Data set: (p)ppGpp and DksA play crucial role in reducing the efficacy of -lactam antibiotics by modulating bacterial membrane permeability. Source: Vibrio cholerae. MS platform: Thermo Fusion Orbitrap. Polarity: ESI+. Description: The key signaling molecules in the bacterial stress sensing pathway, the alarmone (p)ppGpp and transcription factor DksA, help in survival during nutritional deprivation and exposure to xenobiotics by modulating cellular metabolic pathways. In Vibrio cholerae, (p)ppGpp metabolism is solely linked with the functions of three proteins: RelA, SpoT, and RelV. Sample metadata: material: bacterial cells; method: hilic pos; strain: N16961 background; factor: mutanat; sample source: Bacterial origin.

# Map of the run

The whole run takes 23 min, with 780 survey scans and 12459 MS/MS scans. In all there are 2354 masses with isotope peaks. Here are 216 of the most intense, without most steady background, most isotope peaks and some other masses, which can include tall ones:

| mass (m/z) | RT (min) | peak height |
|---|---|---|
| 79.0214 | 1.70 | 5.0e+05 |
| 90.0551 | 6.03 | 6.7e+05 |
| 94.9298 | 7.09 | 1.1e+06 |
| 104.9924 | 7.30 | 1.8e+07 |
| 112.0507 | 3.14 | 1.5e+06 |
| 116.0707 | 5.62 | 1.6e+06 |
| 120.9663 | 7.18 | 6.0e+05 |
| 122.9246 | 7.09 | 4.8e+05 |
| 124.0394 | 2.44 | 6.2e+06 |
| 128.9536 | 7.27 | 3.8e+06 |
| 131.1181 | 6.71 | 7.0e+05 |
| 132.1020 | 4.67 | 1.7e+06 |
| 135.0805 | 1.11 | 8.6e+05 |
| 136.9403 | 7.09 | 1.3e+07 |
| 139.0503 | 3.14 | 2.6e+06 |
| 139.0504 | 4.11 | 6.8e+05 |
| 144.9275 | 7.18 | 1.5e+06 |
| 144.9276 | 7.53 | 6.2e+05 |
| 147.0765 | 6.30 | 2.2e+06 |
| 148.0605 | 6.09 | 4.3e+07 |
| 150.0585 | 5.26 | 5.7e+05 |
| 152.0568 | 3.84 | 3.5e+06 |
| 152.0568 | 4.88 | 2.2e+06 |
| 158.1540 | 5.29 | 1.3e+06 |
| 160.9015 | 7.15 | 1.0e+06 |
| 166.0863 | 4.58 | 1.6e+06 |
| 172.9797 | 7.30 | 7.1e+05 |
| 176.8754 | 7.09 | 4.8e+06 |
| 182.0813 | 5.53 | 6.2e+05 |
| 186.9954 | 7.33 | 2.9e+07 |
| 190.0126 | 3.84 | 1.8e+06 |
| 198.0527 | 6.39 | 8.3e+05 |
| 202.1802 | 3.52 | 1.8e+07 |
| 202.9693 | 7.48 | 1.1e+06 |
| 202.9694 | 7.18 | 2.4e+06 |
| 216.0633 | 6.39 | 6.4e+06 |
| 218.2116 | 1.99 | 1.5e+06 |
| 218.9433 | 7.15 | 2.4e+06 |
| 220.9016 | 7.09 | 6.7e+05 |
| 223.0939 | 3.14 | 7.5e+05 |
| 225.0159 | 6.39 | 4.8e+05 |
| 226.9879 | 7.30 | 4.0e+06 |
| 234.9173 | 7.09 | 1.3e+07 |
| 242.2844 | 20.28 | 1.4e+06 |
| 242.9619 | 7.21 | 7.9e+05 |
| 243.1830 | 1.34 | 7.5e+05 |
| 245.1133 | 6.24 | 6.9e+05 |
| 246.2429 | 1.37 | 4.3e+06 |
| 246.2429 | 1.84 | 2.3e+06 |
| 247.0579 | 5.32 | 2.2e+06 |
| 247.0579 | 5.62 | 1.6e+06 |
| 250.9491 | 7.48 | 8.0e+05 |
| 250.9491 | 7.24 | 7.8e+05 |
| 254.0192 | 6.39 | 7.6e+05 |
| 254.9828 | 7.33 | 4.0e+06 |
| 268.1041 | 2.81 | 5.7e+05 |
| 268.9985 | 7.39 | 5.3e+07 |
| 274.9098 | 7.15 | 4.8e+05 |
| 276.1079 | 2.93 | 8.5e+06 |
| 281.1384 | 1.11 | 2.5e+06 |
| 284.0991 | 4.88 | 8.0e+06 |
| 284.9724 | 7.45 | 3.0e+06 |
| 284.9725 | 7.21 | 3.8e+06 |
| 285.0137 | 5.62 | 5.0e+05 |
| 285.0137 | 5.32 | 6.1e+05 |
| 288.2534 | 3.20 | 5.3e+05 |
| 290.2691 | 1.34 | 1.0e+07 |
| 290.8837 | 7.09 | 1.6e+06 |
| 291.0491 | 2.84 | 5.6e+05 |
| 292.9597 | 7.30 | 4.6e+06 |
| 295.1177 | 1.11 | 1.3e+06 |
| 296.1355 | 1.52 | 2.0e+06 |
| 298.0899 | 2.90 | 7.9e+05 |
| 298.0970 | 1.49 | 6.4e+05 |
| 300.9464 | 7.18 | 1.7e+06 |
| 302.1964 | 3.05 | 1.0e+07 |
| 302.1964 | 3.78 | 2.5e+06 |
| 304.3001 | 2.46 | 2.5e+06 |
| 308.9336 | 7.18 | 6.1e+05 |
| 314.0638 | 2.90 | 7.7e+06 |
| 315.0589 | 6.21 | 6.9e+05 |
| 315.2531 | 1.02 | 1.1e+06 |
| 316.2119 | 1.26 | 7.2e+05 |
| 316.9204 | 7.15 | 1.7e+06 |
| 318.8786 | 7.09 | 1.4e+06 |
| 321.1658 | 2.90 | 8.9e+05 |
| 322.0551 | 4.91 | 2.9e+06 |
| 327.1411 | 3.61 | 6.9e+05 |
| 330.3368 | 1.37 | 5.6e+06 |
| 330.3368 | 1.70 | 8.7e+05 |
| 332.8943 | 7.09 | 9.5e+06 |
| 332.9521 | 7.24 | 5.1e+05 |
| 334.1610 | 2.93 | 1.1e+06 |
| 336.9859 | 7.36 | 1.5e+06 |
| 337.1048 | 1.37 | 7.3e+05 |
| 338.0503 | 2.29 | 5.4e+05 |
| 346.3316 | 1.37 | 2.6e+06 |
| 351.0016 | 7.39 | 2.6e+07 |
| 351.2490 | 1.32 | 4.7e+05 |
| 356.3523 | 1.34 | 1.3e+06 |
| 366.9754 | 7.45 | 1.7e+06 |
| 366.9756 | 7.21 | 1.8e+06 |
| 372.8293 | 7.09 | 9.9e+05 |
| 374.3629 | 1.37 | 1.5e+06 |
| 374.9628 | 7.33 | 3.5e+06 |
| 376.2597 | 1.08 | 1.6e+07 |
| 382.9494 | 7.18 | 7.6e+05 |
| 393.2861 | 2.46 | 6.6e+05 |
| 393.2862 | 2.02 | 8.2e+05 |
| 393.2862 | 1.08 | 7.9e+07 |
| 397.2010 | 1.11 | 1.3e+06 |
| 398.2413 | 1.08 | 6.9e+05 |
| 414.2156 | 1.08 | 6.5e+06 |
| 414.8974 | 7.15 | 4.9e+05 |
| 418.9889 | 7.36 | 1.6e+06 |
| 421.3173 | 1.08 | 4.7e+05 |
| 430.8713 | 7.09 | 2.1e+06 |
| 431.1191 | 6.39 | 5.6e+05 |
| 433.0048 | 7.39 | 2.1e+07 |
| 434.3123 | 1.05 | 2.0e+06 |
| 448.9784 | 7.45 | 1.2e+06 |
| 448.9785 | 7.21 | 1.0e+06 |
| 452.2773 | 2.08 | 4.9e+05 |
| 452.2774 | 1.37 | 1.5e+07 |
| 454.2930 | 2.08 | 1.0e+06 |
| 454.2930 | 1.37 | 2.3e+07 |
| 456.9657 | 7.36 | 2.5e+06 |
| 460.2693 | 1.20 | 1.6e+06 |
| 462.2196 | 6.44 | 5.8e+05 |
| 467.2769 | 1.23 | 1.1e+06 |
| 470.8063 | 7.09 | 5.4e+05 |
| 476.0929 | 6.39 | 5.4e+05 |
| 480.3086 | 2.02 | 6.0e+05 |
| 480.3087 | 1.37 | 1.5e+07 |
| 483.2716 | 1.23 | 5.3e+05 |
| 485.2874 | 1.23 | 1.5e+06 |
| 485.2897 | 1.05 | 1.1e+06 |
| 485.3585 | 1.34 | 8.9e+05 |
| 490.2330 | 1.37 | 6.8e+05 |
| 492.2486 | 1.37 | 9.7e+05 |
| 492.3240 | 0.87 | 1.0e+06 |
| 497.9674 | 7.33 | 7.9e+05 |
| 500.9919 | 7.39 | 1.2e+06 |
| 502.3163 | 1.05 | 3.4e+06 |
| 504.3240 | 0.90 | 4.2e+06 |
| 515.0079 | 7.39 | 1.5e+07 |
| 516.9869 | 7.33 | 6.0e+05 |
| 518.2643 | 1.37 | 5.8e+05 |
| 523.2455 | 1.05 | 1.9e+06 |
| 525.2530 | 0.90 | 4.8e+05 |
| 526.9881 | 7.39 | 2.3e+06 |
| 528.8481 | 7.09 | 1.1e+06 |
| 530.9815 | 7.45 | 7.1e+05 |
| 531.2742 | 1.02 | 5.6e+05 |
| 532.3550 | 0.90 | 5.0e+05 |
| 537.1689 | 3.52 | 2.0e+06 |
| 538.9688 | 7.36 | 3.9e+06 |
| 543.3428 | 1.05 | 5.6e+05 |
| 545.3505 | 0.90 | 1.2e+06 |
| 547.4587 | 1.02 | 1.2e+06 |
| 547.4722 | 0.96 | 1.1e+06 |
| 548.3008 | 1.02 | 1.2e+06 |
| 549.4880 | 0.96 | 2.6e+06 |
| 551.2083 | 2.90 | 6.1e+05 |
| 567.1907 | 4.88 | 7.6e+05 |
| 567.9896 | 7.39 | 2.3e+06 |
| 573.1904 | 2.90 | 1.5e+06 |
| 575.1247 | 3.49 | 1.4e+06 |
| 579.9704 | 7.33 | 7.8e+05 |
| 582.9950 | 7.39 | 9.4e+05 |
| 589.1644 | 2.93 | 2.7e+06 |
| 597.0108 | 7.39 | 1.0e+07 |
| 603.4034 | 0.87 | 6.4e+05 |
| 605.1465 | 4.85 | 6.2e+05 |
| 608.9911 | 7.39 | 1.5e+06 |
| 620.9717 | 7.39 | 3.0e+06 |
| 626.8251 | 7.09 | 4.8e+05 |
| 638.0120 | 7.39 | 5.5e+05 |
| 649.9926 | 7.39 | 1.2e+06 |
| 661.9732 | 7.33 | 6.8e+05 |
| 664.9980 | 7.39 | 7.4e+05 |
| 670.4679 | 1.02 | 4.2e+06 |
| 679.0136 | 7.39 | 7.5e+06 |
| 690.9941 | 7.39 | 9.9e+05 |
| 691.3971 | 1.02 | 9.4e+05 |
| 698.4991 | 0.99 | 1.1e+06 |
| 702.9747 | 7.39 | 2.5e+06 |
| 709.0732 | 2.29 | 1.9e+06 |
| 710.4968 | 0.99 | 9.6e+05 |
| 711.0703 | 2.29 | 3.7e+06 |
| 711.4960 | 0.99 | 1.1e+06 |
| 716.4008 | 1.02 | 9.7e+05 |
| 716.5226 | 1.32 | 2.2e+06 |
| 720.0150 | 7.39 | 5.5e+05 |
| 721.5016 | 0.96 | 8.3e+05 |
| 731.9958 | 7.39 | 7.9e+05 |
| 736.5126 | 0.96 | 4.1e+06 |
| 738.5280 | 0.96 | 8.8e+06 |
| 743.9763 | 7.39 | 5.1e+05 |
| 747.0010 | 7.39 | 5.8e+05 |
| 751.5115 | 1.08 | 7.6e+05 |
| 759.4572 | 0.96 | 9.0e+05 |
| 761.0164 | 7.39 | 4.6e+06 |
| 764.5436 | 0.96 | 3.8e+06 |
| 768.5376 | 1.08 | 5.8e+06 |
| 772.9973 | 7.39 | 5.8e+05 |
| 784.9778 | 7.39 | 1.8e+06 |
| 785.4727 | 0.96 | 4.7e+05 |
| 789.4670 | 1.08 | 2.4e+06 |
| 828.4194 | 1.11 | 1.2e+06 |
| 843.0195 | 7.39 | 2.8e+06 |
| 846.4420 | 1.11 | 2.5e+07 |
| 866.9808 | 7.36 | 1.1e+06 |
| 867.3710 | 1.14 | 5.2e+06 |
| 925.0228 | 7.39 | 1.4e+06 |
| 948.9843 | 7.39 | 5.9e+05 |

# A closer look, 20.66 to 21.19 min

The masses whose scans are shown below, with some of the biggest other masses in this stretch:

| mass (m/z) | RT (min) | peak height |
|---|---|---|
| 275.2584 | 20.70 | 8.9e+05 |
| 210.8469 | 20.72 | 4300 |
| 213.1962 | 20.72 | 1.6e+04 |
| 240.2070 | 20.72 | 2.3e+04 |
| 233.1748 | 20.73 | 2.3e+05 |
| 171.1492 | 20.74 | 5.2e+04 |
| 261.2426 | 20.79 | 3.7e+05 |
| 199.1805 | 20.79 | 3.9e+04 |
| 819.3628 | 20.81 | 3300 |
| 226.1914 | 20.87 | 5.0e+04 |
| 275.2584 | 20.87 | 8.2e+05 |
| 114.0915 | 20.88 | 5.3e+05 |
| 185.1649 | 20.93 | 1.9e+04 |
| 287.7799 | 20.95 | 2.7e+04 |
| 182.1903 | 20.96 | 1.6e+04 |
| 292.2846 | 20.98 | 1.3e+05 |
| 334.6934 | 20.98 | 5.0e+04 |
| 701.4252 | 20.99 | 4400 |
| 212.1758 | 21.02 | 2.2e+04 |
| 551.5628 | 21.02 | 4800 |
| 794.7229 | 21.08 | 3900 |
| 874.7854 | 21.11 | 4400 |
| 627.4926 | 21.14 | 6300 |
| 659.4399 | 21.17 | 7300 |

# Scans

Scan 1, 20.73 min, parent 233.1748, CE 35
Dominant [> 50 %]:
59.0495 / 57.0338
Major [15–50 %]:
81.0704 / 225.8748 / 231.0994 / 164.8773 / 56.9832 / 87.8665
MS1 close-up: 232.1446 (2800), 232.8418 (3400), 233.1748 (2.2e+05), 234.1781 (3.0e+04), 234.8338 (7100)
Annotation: Ion formula C12H25O4+; adduct and structure open.
Assigned peaks: 57.0338 = C3H5O+ | 59.0495 = C3H7O+ | 81.0704 = C6H9+
Candidates, with the chance of each: C=CCOCC(C)OCC(C)OCC(C)O as [M+H]+ (5%) | Tetrapropylene glycol, CC(O)COC(C)COC(C)COC(C)CO as [M+H-H2O]+ (5%) | something else (90%)

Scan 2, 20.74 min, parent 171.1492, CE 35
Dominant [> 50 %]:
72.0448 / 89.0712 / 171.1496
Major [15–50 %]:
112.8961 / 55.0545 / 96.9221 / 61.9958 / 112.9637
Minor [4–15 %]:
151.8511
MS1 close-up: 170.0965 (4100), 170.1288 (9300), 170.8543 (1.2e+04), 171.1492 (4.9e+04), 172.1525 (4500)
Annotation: Ion C9H19N2O+, likely [M+H]+ of C9H18N2O; structure open.
Assigned peaks: 55.0545 = C4H7+ | 72.0448 = C3H6NO+ (loss of C6H13N) | 89.0712 = C3H9N2O+ (loss of C6H10) | 171.1496 = C9H19N2O+ precursor
Candidates for C9H18N2O [M+H]+, with the chance of each: 3-Cyclohexyl-1,1-dimethylurea, CN(C)C(=O)NC1CCCCC1 (25%) | something else (75%)

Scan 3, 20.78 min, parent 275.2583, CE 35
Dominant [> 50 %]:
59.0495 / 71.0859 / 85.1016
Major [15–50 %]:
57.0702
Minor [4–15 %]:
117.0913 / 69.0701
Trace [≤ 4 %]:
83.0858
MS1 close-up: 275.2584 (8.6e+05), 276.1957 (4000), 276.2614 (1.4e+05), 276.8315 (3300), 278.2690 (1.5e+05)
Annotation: Ion C16H35O3+, likely [M+H]+ of C16H34O3; structure open.
Assigned peaks: 57.0702 = C4H9+ | 59.0495 = C3H7O+ | 69.0701 = C5H9+ | 71.0859 = C5H11+ | 85.1016 = C6H13+ | 117.0913 = C6H13O2+
Candidates for C16H34O3 [M+H]+, with the chance of each: 1-(1-decoxypropan-2-yloxy)propan-2-ol, CCCCCCCCCCOCC(C)OCC(C)O (11%) | CC(C)CCCC(C)CCOCC(C)OCC(C)O (in silico) (8%) | something else (81%)

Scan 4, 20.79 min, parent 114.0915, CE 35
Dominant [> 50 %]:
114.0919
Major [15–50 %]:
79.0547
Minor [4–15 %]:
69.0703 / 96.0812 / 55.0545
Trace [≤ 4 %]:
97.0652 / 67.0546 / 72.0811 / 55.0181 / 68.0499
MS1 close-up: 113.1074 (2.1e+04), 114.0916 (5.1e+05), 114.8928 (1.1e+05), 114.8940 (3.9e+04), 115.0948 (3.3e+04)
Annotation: Ion formula C6H12NO+; adduct and structure open.
Assigned peaks: 55.0181 = C3H3O+ (loss of C3H9N) | 55.0545 = C4H7+ (loss of C2H5NO) | 67.0546 = C5H7+ (loss of CH5NO) | 68.0499 = C4H6N+ (loss of C2H6O) | 69.0703 = C5H9+ (loss of CH3NO) | 72.0811 = C4H10N+ (loss of C2H2O) | 79.0547 = C6H7+ (loss of H2O + NH3) | 96.0812 = C6H10N+ (loss of H2O) | 97.0652 = C6H9O+ (loss of NH3) | 114.0919 = C6H12NO+ precursor

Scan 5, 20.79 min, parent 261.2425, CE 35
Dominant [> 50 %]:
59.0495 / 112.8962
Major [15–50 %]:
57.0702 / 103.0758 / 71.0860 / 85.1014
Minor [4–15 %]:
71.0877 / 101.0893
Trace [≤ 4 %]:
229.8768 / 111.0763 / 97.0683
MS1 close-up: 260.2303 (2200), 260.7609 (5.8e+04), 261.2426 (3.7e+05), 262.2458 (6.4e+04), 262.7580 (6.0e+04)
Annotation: Ion C15H33O3+, likely [M+H]+ of C15H32O3; structure open. Class: Organooxygen compounds.
Assigned peaks: 57.0702 = C4H9+ | 59.0495 = C3H7O+ | 71.0860 = C5H11+ | 85.1014 = C6H13+ | 103.0758 = C5H11O2+
Candidates for C15H32O3 [M+H]+, with the chance of each: 1-[2-(2-methoxyethoxy)ethoxy]decane, CCCCCCCCCCOCCOCCOC (45%) | something else (55%)

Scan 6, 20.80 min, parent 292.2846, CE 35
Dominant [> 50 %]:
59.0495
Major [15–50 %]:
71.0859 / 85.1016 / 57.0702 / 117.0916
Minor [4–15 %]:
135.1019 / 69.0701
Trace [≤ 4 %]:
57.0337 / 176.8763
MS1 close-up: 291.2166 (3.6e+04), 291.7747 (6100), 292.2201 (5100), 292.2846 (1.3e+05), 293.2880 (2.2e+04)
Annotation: Ion C16H38NO3+, likely [M+NH4]+ of C16H34O3; structure open.
Assigned peaks: 57.0702 = C4H9+ | 59.0495 = C3H7O+ | 69.0701 = C5H9+ | 71.0859 = C5H11+ | 85.1016 = C6H13+ | 117.0916 = C6H13O2+ | 135.1019 = C6H15O3+

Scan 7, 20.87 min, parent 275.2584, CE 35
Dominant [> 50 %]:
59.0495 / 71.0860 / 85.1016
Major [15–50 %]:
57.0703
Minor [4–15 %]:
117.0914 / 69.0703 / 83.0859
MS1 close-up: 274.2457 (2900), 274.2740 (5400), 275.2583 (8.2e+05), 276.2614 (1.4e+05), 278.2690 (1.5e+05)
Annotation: Ion C16H35O3+, likely [M+H]+ of C16H34O3; structure open.
Assigned peaks: 57.0703 = C4H9+ | 59.0495 = C3H7O+ | 69.0703 = C5H9+ | 71.0860 = C5H11+ | 83.0859 = C6H11+ | 85.1016 = C6H13+ | 117.0914 = C6H13O2+
Candidates for C16H34O3 [M+H]+, with the chance of each: 1-(1-decoxypropan-2-yloxy)propan-2-ol, CCCCCCCCCCOCC(C)OCC(C)O (11%) | CC(C)CCCC(C)CCOCC(C)OCC(C)O (in silico) (8%) | something else (81%)

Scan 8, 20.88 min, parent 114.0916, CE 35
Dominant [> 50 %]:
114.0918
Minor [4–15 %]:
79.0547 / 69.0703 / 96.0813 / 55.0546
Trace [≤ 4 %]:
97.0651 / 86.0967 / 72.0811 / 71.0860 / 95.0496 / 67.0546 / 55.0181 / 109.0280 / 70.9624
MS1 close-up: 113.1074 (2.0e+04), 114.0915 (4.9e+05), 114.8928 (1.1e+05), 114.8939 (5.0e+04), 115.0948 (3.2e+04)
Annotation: Ion formula C6H12NO+; adduct and structure open.
Assigned peaks: 55.0181 = C3H3O+ (loss of C3H9N) | 55.0546 = C4H7+ (loss of C2H5NO) | 67.0546 = C5H7+ (loss of CH5NO) | 69.0703 = C5H9+ (loss of CH3NO) | 71.0860 = C5H11+ (loss of HNCO) | 72.0811 = C4H10N+ (loss of C2H2O) | 79.0547 = C6H7+ (loss of H2O + NH3) | 86.0967 = C5H12N+ (loss of CO) | 96.0813 = C6H10N+ (loss of H2O) | 97.0651 = C6H9O+ (loss of NH3) | 114.0918 = C6H12NO+ precursor

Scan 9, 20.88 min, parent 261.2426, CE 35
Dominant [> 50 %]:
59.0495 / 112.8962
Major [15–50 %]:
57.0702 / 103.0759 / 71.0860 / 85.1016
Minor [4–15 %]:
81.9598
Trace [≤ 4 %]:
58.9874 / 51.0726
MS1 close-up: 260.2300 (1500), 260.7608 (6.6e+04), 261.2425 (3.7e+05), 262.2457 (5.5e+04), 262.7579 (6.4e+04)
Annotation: Ion C15H33O3+, likely [M+H]+ of C15H32O3; structure open. Class: Organooxygen compounds.
Assigned peaks: 57.0702 = C4H9+ | 59.0495 = C3H7O+ | 71.0860 = C5H11+ | 85.1016 = C6H13+ | 103.0759 = C5H11O2+
Candidates for C15H32O3 [M+H]+, with the chance of each: 1-[2-(2-methoxyethoxy)ethoxy]decane, CCCCCCCCCCOCCOCCOC (45%) | something else (55%)

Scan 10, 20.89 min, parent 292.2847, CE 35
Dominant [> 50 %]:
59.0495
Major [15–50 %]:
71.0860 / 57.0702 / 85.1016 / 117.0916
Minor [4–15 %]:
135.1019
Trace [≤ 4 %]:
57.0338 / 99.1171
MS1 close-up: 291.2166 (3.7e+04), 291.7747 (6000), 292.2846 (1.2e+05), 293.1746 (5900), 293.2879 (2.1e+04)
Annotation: Ion C16H38NO3+, likely [M+NH4]+ of C16H34O3; structure open.
Assigned peaks: 57.0702 = C4H9+ | 59.0495 = C3H7O+ | 71.0860 = C5H11+ | 85.1016 = C6H13+ | 117.0916 = C6H13O2+ | 135.1019 = C6H15O3+

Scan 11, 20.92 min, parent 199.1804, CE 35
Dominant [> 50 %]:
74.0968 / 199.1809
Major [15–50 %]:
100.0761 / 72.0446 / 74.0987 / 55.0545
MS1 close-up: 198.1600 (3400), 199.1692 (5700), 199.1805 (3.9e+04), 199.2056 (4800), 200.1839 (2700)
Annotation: Ion C11H23N2O+, likely [M+H]+ of C11H22N2O; structure open. Class: Organic carbonic acids and derivatives.
Assigned peaks: 55.0545 = C4H7+ | 72.0446 = C3H6NO+ | 74.0968 = C4H12N+ | 100.0761 = C5H10NO+ (loss of C6H13N) | 199.1809 = C11H23N2O+ precursor
Candidates for C11H22N2O [M+H]+, with the chance of each: 3-cyclohexyl-1,1-diethylurea, CCN(CC)C(=O)NC1CCCCC1 (28%) | something else (72%)

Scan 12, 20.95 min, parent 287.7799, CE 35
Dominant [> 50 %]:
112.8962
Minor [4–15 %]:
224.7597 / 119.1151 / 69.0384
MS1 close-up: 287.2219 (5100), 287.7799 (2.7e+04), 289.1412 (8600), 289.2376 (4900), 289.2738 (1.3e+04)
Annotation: Likely inorganic or metal-containing ion.

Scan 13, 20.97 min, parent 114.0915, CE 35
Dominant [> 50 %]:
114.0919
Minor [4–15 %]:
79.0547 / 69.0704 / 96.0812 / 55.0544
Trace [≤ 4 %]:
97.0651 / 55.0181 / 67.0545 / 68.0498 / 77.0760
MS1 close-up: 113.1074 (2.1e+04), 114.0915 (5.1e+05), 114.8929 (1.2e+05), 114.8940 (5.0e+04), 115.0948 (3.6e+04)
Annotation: Ion formula C6H12NO+; adduct and structure open.
Assigned peaks: 55.0181 = C3H3O+ (loss of C3H9N) | 55.0544 = C4H7+ (loss of C2H5NO) | 67.0545 = C5H7+ (loss of CH5NO) | 68.0498 = C4H6N+ (loss of C2H6O) | 69.0704 = C5H9+ (loss of CH3NO) | 79.0547 = C6H7+ (loss of H2O + NH3) | 96.0812 = C6H10N+ (loss of H2O) | 97.0651 = C6H9O+ (loss of NH3) | 114.0919 = C6H12NO+ precursor

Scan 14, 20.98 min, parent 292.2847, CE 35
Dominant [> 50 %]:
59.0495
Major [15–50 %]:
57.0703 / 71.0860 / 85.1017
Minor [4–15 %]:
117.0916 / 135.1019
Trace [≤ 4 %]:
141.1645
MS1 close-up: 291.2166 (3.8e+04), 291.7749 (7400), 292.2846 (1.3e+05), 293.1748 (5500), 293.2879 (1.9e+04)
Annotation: Ion C16H38NO3+, likely [M+NH4]+ of C16H34O3; structure open.
Assigned peaks: 57.0703 = C4H9+ | 59.0495 = C3H7O+ | 71.0860 = C5H11+ | 85.1017 = C6H13+ | 117.0916 = C6H13O2+ | 135.1019 = C6H15O3+

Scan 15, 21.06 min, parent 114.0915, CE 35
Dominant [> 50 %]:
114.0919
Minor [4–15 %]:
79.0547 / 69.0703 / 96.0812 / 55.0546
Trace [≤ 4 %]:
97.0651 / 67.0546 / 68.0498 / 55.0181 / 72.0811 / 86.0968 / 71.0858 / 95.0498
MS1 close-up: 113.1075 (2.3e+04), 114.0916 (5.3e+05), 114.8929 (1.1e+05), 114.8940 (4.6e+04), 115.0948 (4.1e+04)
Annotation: Ion formula C6H12NO+; adduct and structure open.
Assigned peaks: 55.0181 = C3H3O+ (loss of C3H9N) | 55.0546 = C4H7+ (loss of C2H5NO) | 67.0546 = C5H7+ (loss of CH5NO) | 68.0498 = C4H6N+ (loss of C2H6O) | 69.0703 = C5H9+ (loss of CH3NO) | 71.0858 = C5H11+ (loss of HNCO) | 72.0811 = C4H10N+ (loss of C2H2O) | 79.0547 = C6H7+ (loss of H2O + NH3) | 86.0968 = C5H12N+ (loss of CO) | 96.0812 = C6H10N+ (loss of H2O) | 97.0651 = C6H9O+ (loss of NH3) | 114.0919 = C6H12NO+ precursor

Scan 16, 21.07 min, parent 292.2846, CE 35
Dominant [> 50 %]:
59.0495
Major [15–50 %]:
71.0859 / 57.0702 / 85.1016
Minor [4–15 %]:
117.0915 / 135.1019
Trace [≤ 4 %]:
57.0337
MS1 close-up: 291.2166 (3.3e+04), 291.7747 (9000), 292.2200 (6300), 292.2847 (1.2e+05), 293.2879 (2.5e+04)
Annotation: Ion C16H38NO3+, likely [M+NH4]+ of C16H34O3; structure open.
Assigned peaks: 57.0702 = C4H9+ | 59.0495 = C3H7O+ | 71.0859 = C5H11+ | 85.1016 = C6H13+ | 117.0915 = C6H13O2+ | 135.1019 = C6H15O3+

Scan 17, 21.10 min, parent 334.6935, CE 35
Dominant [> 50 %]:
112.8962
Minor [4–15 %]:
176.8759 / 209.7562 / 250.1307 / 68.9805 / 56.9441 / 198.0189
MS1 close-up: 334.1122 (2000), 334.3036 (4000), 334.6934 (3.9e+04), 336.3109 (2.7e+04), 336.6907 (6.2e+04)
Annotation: Likely inorganic or metal-containing ion.

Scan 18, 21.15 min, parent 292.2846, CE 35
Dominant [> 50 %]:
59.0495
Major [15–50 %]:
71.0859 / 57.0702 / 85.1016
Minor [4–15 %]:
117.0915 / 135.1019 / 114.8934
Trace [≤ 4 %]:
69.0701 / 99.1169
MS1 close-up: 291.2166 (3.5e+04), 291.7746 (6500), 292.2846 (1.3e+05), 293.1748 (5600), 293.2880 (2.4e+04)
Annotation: Ion C16H38NO3+, likely [M+NH4]+ of C16H34O3; structure open.
Assigned peaks: 57.0702 = C4H9+ | 59.0495 = C3H7O+ | 71.0859 = C5H11+ | 85.1016 = C6H13+ | 117.0915 = C6H13O2+ | 135.1019 = C6H15O3+

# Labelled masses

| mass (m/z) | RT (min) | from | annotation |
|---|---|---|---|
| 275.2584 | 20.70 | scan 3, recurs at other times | probably C16H34O3 [M+H]+ (perhaps background, or a peak's tail) |
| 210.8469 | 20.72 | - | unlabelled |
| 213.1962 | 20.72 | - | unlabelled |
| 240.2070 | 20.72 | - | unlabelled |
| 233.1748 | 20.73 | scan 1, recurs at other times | C12H25O4+ (perhaps background, or a peak's tail) |
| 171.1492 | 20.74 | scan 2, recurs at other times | probably C9H18N2O [M+H]+ (perhaps background, or a peak's tail) |
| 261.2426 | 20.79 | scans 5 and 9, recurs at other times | probably C15H32O3 [M+H]+ (perhaps background, or a peak's tail) |
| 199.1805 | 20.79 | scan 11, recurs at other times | probably C11H22N2O [M+H]+ (perhaps background, or a peak's tail) |
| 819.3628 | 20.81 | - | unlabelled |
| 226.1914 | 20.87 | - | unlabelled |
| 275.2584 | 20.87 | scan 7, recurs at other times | probably C16H34O3 [M+H]+ (perhaps background, or a peak's tail) |
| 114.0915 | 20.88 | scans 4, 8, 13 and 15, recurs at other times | C6H12NO+ (perhaps background, or a peak's tail) |
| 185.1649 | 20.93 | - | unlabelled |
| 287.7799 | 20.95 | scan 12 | probably an inorganic or metal-containing ion |
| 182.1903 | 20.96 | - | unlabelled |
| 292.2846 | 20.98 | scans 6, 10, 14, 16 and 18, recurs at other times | probably C16H34O3 [M+NH4]+ (perhaps background, or a peak's tail) |
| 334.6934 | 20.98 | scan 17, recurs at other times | probably an inorganic or metal-containing ion (perhaps background, or a peak's tail) |
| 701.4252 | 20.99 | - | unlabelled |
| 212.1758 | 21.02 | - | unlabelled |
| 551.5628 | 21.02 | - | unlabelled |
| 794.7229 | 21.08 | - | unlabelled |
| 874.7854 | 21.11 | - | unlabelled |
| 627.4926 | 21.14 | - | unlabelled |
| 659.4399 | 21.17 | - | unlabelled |